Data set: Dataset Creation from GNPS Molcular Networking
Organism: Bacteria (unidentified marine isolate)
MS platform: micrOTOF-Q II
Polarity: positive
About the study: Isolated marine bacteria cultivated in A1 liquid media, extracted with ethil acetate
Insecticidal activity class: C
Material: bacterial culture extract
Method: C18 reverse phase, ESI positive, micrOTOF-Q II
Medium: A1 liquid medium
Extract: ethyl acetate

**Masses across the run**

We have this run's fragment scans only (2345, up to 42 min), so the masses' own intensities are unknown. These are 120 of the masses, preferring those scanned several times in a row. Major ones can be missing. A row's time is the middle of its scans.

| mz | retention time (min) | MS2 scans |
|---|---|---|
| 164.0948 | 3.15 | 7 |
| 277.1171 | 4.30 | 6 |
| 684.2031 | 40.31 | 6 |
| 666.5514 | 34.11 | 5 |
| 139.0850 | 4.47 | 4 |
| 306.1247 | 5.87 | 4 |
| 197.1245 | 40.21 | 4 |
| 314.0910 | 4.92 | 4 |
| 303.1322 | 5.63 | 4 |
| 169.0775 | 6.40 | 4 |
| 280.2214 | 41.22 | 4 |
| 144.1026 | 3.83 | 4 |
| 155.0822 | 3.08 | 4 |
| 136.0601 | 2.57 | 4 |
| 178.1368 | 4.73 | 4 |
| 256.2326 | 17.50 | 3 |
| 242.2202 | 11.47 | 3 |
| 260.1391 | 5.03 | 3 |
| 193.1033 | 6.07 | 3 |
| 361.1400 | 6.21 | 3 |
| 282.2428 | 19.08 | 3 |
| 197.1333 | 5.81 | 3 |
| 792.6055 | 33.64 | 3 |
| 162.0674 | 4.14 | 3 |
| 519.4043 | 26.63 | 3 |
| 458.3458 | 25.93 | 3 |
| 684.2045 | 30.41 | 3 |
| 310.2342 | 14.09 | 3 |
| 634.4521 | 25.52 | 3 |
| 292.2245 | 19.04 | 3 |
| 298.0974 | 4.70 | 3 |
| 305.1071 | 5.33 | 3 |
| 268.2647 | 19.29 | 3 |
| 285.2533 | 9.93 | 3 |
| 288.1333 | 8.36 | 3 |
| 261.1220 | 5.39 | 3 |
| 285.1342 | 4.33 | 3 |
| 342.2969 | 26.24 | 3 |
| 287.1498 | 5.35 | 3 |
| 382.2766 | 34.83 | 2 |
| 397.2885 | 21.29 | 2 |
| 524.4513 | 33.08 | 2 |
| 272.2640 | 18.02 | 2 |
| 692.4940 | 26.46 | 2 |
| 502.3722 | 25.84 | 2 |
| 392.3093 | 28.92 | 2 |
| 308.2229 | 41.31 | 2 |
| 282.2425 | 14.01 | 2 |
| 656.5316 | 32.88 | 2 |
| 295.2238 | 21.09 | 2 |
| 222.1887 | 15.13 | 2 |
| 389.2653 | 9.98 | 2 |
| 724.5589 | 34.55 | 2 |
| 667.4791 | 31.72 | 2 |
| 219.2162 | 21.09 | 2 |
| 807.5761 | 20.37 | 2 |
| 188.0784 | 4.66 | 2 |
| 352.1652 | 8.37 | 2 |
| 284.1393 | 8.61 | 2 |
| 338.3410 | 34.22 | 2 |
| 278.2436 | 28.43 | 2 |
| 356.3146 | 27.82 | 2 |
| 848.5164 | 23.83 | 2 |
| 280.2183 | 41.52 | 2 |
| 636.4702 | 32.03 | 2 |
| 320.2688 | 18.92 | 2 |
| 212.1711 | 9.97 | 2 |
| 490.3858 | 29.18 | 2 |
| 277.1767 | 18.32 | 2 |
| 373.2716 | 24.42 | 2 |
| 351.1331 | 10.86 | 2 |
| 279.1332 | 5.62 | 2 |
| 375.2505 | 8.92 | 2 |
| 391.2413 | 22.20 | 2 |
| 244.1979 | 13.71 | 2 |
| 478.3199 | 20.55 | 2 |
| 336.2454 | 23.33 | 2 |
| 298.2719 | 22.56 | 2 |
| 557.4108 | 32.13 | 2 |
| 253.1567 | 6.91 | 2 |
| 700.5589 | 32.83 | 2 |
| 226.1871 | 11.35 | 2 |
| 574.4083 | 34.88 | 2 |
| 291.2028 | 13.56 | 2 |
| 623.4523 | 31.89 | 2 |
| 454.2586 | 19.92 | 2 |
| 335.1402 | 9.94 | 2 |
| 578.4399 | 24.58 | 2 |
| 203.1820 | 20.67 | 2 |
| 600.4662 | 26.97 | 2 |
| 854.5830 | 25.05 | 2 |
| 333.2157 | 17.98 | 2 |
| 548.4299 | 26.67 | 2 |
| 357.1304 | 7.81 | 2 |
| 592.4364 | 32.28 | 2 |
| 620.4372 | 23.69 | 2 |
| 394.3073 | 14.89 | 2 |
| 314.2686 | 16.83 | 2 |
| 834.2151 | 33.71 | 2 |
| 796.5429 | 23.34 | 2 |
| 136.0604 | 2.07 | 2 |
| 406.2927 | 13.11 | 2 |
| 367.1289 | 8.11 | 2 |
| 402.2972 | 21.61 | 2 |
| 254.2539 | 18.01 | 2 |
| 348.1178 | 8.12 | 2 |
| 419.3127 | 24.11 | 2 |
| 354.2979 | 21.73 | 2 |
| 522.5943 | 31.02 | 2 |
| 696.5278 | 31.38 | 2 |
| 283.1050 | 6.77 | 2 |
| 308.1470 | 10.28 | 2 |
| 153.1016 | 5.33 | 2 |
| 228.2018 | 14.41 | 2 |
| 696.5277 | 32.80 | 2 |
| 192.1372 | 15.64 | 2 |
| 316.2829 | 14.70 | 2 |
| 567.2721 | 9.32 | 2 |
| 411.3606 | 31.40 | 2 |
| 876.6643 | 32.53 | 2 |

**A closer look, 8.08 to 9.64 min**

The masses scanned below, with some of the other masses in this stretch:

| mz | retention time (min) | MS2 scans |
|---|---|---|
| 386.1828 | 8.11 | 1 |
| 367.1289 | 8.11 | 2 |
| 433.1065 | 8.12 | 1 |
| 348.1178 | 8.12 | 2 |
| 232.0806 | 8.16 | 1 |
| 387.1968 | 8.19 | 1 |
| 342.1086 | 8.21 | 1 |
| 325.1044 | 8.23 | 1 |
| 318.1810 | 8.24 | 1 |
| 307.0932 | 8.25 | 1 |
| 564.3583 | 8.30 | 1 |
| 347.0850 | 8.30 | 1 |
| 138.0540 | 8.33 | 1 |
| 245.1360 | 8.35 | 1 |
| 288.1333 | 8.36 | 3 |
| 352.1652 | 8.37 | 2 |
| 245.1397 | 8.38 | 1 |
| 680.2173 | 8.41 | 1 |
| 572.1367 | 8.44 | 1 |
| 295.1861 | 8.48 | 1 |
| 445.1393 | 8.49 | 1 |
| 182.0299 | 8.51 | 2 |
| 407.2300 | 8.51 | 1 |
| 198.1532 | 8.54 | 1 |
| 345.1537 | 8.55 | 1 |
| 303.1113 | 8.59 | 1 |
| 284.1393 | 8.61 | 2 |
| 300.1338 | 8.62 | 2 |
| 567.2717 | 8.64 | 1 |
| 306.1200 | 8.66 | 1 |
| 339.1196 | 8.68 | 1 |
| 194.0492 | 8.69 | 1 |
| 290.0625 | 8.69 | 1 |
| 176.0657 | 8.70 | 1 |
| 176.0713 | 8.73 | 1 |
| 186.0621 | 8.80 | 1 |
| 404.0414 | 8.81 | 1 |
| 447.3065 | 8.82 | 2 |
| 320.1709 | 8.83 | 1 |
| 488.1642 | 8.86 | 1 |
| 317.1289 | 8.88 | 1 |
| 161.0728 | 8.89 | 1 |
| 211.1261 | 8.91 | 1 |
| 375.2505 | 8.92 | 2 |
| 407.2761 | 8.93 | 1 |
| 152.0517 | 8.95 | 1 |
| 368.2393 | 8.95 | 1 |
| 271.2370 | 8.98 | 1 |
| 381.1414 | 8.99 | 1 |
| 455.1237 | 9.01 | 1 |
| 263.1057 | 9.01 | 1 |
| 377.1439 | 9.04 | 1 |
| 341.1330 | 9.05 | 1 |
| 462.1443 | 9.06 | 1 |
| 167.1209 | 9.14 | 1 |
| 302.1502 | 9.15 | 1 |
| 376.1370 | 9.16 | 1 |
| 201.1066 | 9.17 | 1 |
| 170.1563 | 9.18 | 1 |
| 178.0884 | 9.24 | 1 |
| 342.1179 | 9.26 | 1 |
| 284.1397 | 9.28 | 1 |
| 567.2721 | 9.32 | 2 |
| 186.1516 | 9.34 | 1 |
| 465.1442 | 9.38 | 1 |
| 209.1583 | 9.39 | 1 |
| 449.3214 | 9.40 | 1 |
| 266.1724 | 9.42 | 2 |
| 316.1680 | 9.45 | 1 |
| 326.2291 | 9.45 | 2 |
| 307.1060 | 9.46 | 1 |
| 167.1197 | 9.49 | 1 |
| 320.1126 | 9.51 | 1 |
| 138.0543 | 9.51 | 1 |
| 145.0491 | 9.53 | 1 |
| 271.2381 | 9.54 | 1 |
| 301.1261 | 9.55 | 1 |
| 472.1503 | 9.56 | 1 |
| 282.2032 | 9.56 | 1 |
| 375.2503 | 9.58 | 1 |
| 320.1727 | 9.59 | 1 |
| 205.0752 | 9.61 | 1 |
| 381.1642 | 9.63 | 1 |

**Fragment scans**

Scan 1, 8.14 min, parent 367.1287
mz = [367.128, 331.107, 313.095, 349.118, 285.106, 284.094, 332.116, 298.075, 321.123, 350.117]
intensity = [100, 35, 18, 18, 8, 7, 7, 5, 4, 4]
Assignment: Tentative composition C20H19N2O5+. Estimated probability 0.66.
Assigned peaks: 313.095 = C20H13N2O2+; 321.123 = C19H17N2O3+; 331.107 = C20H15N2O3+; 349.118 = C20H17N2O4+; 367.128 = C20H19N2O5+ precursor

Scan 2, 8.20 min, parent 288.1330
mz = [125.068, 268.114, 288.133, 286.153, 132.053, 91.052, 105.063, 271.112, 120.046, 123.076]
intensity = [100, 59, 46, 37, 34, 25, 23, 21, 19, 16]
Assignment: Tentative composition C15H18N3O3+. This scan alone may not settle the call. Much of the strong signal is not assigned to this ion.

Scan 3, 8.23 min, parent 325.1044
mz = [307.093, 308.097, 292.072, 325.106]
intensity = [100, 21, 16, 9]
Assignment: Ranked ion formulas (unconfirmed): C14H17N2O7+, score 0.77. The first would be C14H16N2O7 as [M+H]+. Precursor loses H2O to 307.093.

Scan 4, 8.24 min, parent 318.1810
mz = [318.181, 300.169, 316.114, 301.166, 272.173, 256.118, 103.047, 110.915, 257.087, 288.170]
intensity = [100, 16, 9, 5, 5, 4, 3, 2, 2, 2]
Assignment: Precursor loses H2O to 300.169, CH2O to 288.170, CH2O2 to 272.173.

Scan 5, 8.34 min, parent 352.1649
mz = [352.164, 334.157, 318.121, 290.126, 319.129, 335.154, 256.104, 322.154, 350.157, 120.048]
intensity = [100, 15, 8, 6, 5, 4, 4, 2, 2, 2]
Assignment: Tentative composition C20H22N3O3+. Estimated probability 0.58.
Candidates for C20H21N3O3 [M+H]+, with the chance of each: Aniflorine, COc1cccc2c(=O)n3c(nc12)C(O)(c1ccccc1N(C)C)CC3 14%; not listed 86%
Assigned peaks: 256.104 = C14H14N3O2+; 290.126 = C18H16N3O+; 318.121 = C19H16N3O2+; 322.154 = C19H20N3O2+; 334.157 = C20H20N3O2+; 352.164 = C20H22N3O3+ precursor

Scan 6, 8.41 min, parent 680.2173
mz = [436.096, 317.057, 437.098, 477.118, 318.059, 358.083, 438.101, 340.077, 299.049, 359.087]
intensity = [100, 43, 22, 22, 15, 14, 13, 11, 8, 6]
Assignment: Ranked ion formulas (unconfirmed): C31H38NO16+, score 0.34.

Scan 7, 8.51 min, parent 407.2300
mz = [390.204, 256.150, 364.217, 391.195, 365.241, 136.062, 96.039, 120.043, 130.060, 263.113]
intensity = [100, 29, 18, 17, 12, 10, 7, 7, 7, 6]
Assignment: Ranked ion formulas (unconfirmed): C17H35N4O5S+, score 0.14. Precursor loses NH3 to 390.204.

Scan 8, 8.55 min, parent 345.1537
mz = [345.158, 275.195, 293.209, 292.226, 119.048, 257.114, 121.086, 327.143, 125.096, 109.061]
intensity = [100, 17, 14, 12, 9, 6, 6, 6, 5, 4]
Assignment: Precursor loses H2O to 327.143.

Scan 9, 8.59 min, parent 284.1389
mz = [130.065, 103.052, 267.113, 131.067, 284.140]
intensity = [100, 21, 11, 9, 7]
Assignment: Ion formula C16H18N3O2+; adduct and structure open. Estimated probability 1.00.
Assigned peaks: 130.065 = C9H8N+; 267.113 = C16H15N2O2+; 284.140 = C16H18N3O2+ precursor

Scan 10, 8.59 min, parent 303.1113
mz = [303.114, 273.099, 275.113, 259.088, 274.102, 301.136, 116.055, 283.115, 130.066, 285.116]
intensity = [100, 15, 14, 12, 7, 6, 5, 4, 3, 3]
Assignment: Precursor loses CO to 275.113, CH2O to 273.099.

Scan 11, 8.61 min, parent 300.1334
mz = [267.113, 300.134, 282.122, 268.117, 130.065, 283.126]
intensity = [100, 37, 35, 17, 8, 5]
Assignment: Ion C16H18N3O3+, likely [M+H]+ of C16H17N3O3; structure open.

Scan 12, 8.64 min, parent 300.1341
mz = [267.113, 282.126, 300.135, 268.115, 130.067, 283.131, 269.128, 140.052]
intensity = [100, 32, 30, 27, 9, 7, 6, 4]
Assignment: Ion C16H18N3O3+, likely [M+H]+ of C16H17N3O3; structure open.

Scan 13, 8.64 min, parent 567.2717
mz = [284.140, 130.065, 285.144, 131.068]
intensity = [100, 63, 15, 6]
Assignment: Ion formula C32H35N6O4+; adduct and structure open. Estimated probability 1.00. Likely class: Carboxylic acids and derivatives.
Assigned peaks: 130.065 = C9H8N+

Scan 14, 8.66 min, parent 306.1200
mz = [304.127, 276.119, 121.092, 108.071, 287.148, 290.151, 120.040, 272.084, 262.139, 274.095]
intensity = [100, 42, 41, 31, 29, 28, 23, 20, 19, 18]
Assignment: Ion formula C16H17N3NaO2+; adduct and structure open. This ion alone may not settle the call. Much of the strong signal is not assigned to this ion.

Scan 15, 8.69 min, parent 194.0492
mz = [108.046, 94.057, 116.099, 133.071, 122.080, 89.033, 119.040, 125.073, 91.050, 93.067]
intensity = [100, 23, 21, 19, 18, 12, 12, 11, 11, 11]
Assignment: Ranked ion formulas (unconfirmed): C6H12NO4S+, score 0.14.

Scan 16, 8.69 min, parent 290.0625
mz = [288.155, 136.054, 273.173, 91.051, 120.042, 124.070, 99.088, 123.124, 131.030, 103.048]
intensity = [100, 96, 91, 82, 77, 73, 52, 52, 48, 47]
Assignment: Low-mass fragments fit 103.048 C3H7N2O2+.

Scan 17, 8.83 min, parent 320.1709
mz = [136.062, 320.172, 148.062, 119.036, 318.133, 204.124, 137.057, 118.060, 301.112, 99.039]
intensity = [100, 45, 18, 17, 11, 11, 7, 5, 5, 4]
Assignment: Tentative composition C15H22N5O3+. Estimated probability 0.57.
Candidates for C15H21N5O3 [M+H]+, with the chance of each: CC(C)=CCNc1ncnc2c1ncn2C1CC(O)C(CO)O1 18%; 5  -Deoxy-deoxyzeatin riboside, CC(C)=CCNc1ncnc2c1ncn2C1OC(C)C(O)C1O 4%; CC(C)=CCNc1ncnc2c1ncn2C1OC(CO)CC1O 3%; not listed 75%
Assigned peaks: 118.060 = C3H8N3O2+; 136.062 = C5H6N5+; 148.062 = C6H6N5+; 204.124 = C10H14N5+; 320.172 = C15H22N5O3+ precursor

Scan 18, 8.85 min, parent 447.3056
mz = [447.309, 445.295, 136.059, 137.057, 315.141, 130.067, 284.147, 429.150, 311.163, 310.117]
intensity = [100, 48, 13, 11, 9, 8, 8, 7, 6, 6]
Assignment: Unknown.

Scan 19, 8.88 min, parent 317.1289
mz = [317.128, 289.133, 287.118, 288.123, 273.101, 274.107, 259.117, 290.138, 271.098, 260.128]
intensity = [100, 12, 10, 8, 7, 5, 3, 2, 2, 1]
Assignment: Ranked ion formulas (unconfirmed): C20H17N2O2+, score 0.38; C17H18FN2O3+, score 0.29. Precursor loses CO to 289.133, CH2O to 287.118.

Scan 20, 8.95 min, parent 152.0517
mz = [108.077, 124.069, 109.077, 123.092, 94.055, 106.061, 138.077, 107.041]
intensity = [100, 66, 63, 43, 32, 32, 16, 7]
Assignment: Unassigned.

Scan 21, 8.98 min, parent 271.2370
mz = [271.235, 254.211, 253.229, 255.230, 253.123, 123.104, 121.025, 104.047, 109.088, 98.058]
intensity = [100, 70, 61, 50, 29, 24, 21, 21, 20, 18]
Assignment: Precursor loses NH3 to 254.211.

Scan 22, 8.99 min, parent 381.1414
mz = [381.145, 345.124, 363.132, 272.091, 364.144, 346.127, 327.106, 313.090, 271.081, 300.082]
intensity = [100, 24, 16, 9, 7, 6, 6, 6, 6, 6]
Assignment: Ranked ion formulas (unconfirmed): C21H21N2O5+, score 0.37. Precursor loses H2O to 363.132, 3 H2O to 327.106.

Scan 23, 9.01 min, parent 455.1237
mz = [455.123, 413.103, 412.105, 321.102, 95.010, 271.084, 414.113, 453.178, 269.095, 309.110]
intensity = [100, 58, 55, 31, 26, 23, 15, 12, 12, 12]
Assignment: Ranked ion formulas (unconfirmed): C18H23N4O8S+, score 0.08.

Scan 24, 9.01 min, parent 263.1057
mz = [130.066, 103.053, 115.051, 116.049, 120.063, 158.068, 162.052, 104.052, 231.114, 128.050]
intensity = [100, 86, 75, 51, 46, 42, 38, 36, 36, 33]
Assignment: Ranked ion formulas (unconfirmed): C10H19N2O4S+, score 0.42. Low-mass fragments fit 120.063 C4H10NO3+.

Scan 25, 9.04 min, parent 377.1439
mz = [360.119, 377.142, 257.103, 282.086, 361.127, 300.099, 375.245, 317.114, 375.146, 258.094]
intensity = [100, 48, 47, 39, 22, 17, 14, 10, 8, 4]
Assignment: [M+H]+ of C17H20N4O6, probably Riboflavin, Cc1cc2nc3c(=O)[nH]c(=O)nc-3n(CC(O)C(O)C(O)CO)c2cc1C. Estimated probability 0.72. Likely class: Pteridines and derivatives.
Candidates for C17H20N4O6 [M+H]+, with the chance of each: Riboflavin, Cc1cc2nc3c(=O)[nH]c(=O)nc-3n(CC(O)C(O)C(O)CO)c2cc1C 72%; Cc1cc(CC(O)C(O)C(O)CO)c2nc3[nH]c(=O)[nH]c(=O)c3nc2c1C 5%; not listed 23%
Assigned peaks: 258.094 = C11H16NO6+; 282.086 = C15H12N3O3+; 300.099 = C15H14N3O4+; 317.114 = C16H17N2O5+; 360.119 = C17H18N3O6+; 377.142 = C17H21N4O6+ precursor

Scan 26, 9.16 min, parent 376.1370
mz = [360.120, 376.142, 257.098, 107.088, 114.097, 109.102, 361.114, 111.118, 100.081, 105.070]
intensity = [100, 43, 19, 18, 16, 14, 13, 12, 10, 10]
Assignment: Low-mass fragments fit 111.118 C8H15+, 109.102 C8H13+.

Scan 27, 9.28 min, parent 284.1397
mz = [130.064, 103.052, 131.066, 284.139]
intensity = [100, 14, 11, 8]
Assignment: cyclo(L-Trp-L-Pro), C16H17N3O2, [M+H]+, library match (level 2). SMILES O=C1NC(Cc2c[nH]c3ccccc23)C(=O)N2CCCC12. Class: Carboxylic acids and derivatives.
Assigned peaks: 103.052 = C8H7+; 130.064 = C9H8N+ indolylmethyl (quinolinium); 284.139 = C16H18N3O2+ precursor

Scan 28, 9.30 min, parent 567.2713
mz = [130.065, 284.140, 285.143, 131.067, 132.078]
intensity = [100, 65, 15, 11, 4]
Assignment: Appears at about the same time as scan 27, and the two masses fit one molecule, C16H17N3O2, as [M+H]+ there and [2M+H]+ here. The ion is then C32H35N6O4+.
Assigned peaks: 130.065 = C9H8N+

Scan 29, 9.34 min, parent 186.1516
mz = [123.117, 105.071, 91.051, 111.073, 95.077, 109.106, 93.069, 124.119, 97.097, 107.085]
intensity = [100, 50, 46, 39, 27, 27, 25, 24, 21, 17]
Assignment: Low-mass fragments fit 123.117 C9H15+.

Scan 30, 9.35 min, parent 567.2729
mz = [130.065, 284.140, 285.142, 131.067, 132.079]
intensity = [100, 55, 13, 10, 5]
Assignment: Elutes with scan 27, and together they fit one molecule, C16H17N3O2, as [M+H]+ there and [2M+H]+ here. So this ion is probably C32H35N6O4+.
Assigned peaks: 130.065 = C9H8N+; 132.079 = C9H10N+

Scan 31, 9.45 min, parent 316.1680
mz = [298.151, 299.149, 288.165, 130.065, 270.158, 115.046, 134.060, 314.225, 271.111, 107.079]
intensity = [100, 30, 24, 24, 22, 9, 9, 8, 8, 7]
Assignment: Tentative composition C17H22N3O3+. Estimated probability 0.62.
Assigned peaks: 130.065 = C9H8N+; 134.060 = C8H8NO+; 270.158 = C16H20N3O+; 298.151 = C17H20N3O2+

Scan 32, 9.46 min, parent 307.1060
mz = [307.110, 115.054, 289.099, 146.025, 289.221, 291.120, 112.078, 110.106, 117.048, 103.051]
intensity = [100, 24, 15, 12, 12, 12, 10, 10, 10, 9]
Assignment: Ranked ion formulas (unconfirmed): C18H15N2O3+, score 0.39.

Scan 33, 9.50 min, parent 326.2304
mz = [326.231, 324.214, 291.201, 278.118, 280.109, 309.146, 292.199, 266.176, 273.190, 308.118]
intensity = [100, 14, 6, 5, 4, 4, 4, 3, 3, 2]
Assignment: Tentative composition C18H32NO4+. The call may need more than this one scan.

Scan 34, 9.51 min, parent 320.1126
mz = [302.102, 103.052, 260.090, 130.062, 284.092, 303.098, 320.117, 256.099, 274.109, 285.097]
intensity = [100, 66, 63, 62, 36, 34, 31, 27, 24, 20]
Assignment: Tentative composition C16H18NO6+. Estimated probability 0.58.
Assigned peaks: 103.052 = C8H7+; 260.090 = C14H14NO4+; 274.109 = C15H16NO4+; 284.092 = C16H14NO4+; 302.102 = C16H16NO5+

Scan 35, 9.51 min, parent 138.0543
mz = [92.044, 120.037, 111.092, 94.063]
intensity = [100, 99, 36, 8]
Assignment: Tentative composition C7H8NO2+. Much of the strong signal is not assigned to this ion.

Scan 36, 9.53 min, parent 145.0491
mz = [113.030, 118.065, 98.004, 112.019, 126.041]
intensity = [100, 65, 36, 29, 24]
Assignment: Tentative composition C6H9O4+. Much of the strong signal is not assigned to this ion.

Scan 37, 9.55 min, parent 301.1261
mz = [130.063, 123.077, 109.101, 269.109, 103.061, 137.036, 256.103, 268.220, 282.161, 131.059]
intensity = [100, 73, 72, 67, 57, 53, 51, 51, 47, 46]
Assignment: Precursor loses CH3NO to 256.103.

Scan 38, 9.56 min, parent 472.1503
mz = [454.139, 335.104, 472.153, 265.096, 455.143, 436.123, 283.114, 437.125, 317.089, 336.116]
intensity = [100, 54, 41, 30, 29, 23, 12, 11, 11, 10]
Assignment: Tentative composition C26H22N3O6+. Estimated probability 0.60.
Assigned peaks: 265.096 = C16H13N2O2+; 317.089 = C19H13N2O3+; 436.123 = C26H18N3O4+; 454.139 = C26H20N3O5+; 472.153 = C26H22N3O6+ precursor

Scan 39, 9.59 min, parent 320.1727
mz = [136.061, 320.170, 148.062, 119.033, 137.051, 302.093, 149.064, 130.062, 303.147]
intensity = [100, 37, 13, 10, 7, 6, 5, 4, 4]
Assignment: Tentative composition C15H22N5O3+. Estimated probability 0.58.
Candidates for C15H21N5O3 [M+H]+, with the chance of each: CC(C)=CCNc1ncnc2c1ncn2C1CC(O)C(CO)O1 29%; 5  -Deoxy-deoxyzeatin riboside, CC(C)=CCNc1ncnc2c1ncn2C1OC(C)C(O)C1O 3%; CC(C)=CCNc1ncnc2c1ncn2C1OC(CO)CC1O 3%; not listed 65%
Assigned peaks: 119.033 = C5H3N4+; 136.061 = C5H6N5+; 148.062 = C6H6N5+; 303.147 = C15H19N4O3+

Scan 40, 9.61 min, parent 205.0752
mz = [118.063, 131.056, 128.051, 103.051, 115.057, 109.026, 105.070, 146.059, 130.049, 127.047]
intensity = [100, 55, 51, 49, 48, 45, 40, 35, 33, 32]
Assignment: Not annotated.

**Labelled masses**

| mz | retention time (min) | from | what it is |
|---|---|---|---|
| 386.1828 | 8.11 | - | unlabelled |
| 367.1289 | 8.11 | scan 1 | tentatively C20H19N2O5+ |
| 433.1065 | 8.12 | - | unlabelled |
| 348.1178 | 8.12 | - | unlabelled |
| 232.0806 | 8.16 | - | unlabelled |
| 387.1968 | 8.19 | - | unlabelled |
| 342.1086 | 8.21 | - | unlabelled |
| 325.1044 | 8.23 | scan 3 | unlabelled |
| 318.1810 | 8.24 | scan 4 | unlabelled |
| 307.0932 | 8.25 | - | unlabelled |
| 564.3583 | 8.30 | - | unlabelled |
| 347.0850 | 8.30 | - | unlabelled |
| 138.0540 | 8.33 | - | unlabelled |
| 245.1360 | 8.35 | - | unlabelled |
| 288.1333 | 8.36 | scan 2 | tentatively C15H18N3O3+ (the spectrum may be mixed) |
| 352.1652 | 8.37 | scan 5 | tentatively C20H22N3O3+ |
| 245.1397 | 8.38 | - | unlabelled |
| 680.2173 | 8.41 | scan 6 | unlabelled |
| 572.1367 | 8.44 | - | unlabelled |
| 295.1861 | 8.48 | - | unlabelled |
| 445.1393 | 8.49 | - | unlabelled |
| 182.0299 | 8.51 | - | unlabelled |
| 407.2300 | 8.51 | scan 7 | unlabelled |
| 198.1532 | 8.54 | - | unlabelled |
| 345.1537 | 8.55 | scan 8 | unlabelled |
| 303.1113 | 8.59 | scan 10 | unlabelled |
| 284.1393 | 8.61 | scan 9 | C16H18N3O2+ |
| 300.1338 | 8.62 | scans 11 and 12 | probably C16H17N3O3 [M+H]+ |
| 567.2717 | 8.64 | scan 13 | C32H35N6O4+ |
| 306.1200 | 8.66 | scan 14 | probably C16H17N3NaO2+ (the spectrum may be mixed) |
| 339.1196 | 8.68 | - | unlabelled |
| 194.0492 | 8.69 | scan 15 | unlabelled |
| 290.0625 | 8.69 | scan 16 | unlabelled |
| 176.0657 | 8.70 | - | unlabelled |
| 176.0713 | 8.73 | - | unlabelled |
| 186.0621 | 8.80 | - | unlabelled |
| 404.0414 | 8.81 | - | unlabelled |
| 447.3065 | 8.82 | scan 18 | unlabelled |
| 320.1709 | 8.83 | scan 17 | tentatively C15H22N5O3+ |
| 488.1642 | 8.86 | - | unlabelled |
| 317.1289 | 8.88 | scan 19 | unlabelled |
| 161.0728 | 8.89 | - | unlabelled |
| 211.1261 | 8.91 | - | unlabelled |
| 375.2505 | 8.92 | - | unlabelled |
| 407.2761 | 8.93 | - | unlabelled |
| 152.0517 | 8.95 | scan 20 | unlabelled |
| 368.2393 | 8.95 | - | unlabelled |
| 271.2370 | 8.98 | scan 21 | unlabelled |
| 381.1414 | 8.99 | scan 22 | unlabelled |
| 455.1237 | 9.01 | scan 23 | unlabelled |
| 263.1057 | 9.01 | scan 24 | unlabelled |
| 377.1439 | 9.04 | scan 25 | likely Riboflavin, C17H20N4O6 [M+H]+ |
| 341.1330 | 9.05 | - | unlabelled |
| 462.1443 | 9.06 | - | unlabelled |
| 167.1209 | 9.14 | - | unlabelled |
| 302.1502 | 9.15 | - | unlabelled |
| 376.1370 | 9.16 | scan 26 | unlabelled |
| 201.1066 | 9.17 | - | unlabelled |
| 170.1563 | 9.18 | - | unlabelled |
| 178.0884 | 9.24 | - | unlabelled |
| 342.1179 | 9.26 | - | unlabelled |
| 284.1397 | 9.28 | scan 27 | putatively cyclo(L-Trp-L-Pro), C16H17N3O2 [M+H]+ |
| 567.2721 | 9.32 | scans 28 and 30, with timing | probably [2M+H]+ of the molecule that gives 284.1397 (putatively cyclo(L-Trp-L-Pro)) |
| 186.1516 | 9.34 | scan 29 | unlabelled |
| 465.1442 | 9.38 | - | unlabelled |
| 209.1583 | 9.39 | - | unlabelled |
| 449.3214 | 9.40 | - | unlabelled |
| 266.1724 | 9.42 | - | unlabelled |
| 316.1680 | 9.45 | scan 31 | tentatively C17H22N3O3+ |
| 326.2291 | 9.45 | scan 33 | tentatively C18H32NO4+ |
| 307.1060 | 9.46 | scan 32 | unlabelled |
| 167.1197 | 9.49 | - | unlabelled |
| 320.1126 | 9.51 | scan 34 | tentatively C16H18NO6+ |
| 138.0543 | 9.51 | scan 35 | tentatively C7H8NO2+ (the spectrum may be mixed) |
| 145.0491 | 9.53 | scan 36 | tentatively C6H9O4+ (the spectrum may be mixed) |
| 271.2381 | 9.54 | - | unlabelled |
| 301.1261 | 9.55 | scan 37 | unlabelled |
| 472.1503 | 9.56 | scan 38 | tentatively C26H22N3O6+ |
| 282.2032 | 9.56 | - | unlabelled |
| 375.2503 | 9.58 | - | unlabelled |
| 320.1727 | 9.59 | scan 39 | tentatively C15H22N5O3+ |
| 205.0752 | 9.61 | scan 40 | unlabelled |
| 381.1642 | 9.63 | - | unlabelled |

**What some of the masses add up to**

- At 9.28 min, 2 masses probably come from one molecule, putatively cyclo(L-Trp-L-Pro) (C16H17N3O2): 284.1397 [M+H]+ and 567.2721 [2M+H]+.